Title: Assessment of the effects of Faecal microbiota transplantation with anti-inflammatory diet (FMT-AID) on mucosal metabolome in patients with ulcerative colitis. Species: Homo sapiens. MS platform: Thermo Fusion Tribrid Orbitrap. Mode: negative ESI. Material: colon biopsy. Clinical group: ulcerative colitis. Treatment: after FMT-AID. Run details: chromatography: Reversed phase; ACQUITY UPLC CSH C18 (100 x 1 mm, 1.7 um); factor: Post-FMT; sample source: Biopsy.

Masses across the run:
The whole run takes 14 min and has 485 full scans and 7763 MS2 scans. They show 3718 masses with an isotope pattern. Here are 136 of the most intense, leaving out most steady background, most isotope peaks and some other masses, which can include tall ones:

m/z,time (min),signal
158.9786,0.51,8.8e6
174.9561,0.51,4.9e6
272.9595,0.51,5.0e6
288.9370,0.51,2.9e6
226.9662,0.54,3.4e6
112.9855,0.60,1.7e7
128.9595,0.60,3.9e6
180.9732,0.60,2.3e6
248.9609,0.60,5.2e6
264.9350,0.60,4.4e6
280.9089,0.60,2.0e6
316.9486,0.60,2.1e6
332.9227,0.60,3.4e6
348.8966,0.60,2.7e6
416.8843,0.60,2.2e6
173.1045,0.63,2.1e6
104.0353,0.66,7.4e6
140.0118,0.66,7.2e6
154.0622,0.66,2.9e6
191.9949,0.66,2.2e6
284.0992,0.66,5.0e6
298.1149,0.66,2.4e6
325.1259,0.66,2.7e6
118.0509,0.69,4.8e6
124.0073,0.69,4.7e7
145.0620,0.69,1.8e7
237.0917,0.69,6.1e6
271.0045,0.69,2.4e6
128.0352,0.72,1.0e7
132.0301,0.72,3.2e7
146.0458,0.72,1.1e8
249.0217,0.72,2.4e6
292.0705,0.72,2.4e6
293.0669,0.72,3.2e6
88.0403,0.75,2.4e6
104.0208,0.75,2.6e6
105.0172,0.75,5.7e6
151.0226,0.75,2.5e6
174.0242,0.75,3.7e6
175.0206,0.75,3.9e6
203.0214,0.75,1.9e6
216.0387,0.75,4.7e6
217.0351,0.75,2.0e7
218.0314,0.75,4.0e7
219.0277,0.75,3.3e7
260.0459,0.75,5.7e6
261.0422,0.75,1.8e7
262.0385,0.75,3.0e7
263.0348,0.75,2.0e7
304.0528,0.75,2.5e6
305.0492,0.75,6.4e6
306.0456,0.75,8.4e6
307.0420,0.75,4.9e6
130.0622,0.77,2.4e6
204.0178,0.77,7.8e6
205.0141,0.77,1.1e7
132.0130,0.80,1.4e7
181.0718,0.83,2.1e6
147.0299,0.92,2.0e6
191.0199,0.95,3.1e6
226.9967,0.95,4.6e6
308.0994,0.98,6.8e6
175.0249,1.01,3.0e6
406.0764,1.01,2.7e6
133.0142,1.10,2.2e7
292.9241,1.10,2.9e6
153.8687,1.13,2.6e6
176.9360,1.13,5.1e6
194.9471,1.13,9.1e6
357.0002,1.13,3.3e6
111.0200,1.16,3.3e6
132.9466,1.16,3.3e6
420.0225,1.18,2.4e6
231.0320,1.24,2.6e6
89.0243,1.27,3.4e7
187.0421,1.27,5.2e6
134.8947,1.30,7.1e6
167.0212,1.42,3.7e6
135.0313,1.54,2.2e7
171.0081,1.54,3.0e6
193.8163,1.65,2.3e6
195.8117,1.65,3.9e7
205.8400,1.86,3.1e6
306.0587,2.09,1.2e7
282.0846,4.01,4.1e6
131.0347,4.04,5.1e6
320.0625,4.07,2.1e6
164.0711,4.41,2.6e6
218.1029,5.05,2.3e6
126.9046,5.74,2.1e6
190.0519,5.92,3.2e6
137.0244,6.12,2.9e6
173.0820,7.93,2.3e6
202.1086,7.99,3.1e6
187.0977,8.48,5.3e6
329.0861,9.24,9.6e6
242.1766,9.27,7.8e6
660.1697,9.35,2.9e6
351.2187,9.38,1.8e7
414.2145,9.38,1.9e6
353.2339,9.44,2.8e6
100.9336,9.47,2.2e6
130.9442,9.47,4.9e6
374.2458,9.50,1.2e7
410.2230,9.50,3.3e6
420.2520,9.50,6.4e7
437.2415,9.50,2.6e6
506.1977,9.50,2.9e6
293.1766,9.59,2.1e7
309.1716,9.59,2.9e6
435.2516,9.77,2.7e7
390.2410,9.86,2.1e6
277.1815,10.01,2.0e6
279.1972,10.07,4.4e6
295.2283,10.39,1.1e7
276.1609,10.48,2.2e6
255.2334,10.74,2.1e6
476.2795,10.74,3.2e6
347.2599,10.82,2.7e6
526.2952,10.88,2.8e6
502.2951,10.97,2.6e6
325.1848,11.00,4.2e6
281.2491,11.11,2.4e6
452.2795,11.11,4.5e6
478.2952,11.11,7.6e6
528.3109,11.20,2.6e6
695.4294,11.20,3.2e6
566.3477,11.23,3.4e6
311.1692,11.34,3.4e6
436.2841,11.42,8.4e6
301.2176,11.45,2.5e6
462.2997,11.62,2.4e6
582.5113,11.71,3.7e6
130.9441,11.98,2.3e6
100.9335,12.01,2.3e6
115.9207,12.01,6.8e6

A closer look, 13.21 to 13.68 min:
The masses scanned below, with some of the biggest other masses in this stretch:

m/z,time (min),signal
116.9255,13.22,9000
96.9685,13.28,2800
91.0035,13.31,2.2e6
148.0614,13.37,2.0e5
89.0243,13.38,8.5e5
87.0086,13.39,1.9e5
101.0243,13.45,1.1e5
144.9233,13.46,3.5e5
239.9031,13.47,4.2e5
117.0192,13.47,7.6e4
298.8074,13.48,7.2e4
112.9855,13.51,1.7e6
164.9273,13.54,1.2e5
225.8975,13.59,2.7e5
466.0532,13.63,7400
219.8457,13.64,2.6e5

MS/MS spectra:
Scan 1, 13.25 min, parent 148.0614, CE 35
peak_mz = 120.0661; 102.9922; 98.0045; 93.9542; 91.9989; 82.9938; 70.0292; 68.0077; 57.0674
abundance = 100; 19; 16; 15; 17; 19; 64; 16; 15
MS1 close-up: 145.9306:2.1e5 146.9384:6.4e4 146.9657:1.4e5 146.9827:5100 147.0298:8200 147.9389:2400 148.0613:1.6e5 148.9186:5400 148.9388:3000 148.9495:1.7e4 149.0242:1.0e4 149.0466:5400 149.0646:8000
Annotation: Ion C5H10NO4-, likely [M-H]- of C5H11NO4; structure open. A better scan would help confirm this. (p = 0.92).
Assigned peaks:
- 120.0661 = C4H10NO3- (CO lost)
- 91.9989 = CH2NO4- (C4H8 lost)
- 70.0292 = C3H4NO- (C2H6O3 lost)
Candidates for C5H11NO4 [M-H]-, with the chance of each:
- N-[1,3-dihydroxy-2-(hydroxymethyl)propan-2-yl]formamide, O=CNC(CO)(CO)CO 44%
- N-(2,3,4-trihydroxybutyl)formamide, O=CNCC(O)C(O)CO 4%
- N-(1,3,4-trihydroxybutan-2-yl)formamide, O=CNC(CO)C(O)CO 3%
- not listed 49%

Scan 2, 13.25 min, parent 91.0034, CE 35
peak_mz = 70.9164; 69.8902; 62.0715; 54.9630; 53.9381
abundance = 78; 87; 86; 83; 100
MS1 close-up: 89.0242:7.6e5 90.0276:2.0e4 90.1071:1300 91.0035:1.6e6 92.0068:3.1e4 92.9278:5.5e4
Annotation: Likely inorganic or metal-containing ion. (p = 0.65)

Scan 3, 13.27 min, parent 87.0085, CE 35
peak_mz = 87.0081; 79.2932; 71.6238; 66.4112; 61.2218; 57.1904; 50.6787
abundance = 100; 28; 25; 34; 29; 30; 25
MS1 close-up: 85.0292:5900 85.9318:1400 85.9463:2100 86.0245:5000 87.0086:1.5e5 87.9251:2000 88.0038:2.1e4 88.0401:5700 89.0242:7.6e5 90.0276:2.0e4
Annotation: Ion formula probably C3H3O3-. May be an in-source fragment. Much of the strong signal is not assigned to this ion.

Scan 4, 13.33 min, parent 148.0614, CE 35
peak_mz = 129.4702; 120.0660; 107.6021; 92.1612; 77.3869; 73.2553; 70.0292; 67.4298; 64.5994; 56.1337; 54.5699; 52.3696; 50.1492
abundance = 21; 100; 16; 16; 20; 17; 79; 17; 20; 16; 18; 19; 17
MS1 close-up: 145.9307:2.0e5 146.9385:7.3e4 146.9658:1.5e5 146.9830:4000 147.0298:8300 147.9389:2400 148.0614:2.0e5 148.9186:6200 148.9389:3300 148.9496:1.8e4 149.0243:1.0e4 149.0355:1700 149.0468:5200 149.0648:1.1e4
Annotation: Ion formula probably C5H10NO4-. Much of the strong signal is not assigned to this ion.

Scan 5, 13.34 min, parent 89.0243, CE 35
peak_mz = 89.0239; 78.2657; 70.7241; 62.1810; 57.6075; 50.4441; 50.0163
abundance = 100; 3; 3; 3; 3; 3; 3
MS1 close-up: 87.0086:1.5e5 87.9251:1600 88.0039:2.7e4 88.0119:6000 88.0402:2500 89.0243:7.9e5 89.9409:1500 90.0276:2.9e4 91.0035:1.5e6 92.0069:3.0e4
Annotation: Ion formula probably C3H5O3-. A better scan would help confirm this.

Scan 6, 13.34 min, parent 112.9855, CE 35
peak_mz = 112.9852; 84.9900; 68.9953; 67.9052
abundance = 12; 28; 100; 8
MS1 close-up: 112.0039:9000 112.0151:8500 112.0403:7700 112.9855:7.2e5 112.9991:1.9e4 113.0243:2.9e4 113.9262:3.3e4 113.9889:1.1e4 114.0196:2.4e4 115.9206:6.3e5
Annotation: [M-H]- of C2HF3O2; best candidate, uncertain: Trifluoroacetic acid, O=C(O)C(F)(F)F. (p = 0.51).
Assigned peaks:
- 112.9852 = C2F3O2- (precursor)
- 84.9900 = CF3O- (CO lost)
- 68.9953 = CF3- (CO2 lost)
Candidates for C2HF3O2 [M-H]-, with the chance of each:
- Trifluoroacetic acid, O=C(O)C(F)(F)F 51%
- 2,2-difluoro-2-hydroxyacetyl fluoride, O=C(F)C(O)(F)F 18%
- fluoro 2,2-difluoroacetate, O=C(OF)C(F)F 3%
- not listed 28%

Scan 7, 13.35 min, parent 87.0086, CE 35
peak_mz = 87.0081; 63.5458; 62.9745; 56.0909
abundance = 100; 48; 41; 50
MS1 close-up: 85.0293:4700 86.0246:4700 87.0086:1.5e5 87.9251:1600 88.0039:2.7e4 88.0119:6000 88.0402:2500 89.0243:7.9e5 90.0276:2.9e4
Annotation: Ion formula probably C3H3O3-. May be an in-source fragment. Much of the strong signal is not assigned to this ion.

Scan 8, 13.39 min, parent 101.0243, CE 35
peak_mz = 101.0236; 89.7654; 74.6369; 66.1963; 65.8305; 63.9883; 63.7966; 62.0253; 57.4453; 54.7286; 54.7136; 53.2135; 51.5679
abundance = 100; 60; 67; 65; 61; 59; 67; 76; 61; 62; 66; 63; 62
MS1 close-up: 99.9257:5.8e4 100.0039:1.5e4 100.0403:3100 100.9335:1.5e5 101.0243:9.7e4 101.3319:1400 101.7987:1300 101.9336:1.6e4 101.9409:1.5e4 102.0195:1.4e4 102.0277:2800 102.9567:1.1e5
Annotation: Composition C4H5O3-; not identified further. A better scan would help confirm this. Much of the strong signal is not assigned to this ion. The spectrum may be mixed.

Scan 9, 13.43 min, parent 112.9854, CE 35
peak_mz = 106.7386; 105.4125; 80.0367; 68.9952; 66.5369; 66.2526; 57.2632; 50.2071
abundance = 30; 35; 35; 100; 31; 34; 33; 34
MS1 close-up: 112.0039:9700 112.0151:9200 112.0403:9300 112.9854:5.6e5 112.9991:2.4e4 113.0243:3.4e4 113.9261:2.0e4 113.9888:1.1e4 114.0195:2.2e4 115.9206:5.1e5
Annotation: Composition C2F3O2-; not identified further. A better scan would help confirm this. Much of the strong signal is not assigned to this ion.

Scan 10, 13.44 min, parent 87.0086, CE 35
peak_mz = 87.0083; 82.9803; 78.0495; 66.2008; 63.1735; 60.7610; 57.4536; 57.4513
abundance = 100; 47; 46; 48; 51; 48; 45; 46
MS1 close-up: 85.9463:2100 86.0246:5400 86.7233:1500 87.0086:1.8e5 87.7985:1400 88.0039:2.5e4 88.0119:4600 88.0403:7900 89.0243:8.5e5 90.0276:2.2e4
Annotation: Ion formula probably C3H3O3-. May be an in-source fragment. Much of the strong signal is not assigned to this ion.

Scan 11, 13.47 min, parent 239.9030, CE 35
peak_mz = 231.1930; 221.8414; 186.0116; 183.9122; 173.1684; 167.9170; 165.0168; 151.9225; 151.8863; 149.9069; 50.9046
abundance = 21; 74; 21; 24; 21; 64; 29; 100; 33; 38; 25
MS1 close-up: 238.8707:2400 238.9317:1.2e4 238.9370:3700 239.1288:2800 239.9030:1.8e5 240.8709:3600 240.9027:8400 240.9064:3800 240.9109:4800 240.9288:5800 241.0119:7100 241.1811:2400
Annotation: Likely inorganic or metal-containing ion. (p = 0.80)

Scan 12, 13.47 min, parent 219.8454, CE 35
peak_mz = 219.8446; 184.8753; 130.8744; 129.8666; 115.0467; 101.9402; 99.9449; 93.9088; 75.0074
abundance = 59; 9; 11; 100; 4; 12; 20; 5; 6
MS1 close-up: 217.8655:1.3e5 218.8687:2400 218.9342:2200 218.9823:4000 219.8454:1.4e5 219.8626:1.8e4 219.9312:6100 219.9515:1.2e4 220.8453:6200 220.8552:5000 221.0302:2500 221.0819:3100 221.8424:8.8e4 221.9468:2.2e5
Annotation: Likely inorganic or metal-containing ion. (p = 0.80)

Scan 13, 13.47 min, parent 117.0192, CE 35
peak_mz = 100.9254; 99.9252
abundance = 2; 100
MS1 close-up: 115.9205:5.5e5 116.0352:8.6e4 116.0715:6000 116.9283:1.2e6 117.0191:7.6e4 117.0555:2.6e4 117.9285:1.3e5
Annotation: Ion C4H5O4-, likely [M-H]- of C4H6O4; structure open. The spectrum may be mixed.

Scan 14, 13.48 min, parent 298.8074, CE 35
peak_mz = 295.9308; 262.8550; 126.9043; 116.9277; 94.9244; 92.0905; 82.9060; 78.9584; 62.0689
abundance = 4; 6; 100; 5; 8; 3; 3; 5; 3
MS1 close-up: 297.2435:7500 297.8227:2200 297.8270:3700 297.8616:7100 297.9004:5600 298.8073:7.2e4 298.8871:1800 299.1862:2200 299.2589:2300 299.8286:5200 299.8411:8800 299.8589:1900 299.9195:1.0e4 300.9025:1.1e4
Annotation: Likely inorganic or metal-containing ion. (p = 0.65)

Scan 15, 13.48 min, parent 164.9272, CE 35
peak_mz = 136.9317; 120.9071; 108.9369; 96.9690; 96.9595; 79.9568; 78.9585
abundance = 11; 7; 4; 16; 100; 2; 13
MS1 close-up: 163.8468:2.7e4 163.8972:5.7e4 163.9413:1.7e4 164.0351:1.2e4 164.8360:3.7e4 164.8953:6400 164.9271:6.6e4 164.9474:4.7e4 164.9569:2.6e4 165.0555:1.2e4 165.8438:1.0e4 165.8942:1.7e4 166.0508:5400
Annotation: Likely inorganic or metal-containing ion. (p = 0.80) The spectrum may be mixed.

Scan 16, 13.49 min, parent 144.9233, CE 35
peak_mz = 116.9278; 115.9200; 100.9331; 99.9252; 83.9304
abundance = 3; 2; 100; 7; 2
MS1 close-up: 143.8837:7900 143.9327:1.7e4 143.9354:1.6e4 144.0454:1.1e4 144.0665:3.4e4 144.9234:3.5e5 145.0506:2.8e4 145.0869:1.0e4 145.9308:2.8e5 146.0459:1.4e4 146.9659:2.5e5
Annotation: Likely inorganic or metal-containing ion. (p = 0.80)

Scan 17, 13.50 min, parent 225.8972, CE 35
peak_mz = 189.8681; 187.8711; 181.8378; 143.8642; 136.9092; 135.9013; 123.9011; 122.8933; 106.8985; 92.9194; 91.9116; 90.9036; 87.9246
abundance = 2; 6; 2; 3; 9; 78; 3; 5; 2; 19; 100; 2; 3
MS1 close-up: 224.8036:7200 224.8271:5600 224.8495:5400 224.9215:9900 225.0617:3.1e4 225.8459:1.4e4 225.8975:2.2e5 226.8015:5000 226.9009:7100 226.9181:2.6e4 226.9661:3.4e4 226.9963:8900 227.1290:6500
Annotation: Likely inorganic or metal-containing ion. (p = 0.80)

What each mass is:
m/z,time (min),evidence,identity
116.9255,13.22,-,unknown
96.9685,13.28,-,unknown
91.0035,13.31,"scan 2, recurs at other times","probably an inorganic or metal-containing ion (perhaps background, or a peak's tail)"
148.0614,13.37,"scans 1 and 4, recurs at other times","probably C5H11NO4 [M-H]- (perhaps background, or a peak's tail)"
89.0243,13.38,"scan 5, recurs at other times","tentatively C3H5O3- (perhaps background, or a peak's tail)"
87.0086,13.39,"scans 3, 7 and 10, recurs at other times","tentatively C3H3O3- (the spectrum may be mixed) (perhaps background, or a peak's tail)"
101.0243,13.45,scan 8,probably C4H5O3- (the spectrum may be mixed)
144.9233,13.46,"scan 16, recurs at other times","probably an inorganic or metal-containing ion (perhaps background, or a peak's tail)"
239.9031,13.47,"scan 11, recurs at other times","probably an inorganic or metal-containing ion (perhaps background, or a peak's tail)"
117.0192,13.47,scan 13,probably C4H6O4 [M-H]- (the spectrum may be mixed)
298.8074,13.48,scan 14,probably an inorganic or metal-containing ion
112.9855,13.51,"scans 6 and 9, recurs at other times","tentatively Trifluoroacetic acid, C2HF3O2 [M-H]-, usually a lab contaminant (perhaps background, or a peak's tail)"
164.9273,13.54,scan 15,probably an inorganic or metal-containing ion
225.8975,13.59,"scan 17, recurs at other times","probably an inorganic or metal-containing ion (perhaps background, or a peak's tail)"
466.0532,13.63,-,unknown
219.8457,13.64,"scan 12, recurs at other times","probably an inorganic or metal-containing ion (perhaps background, or a peak's tail)"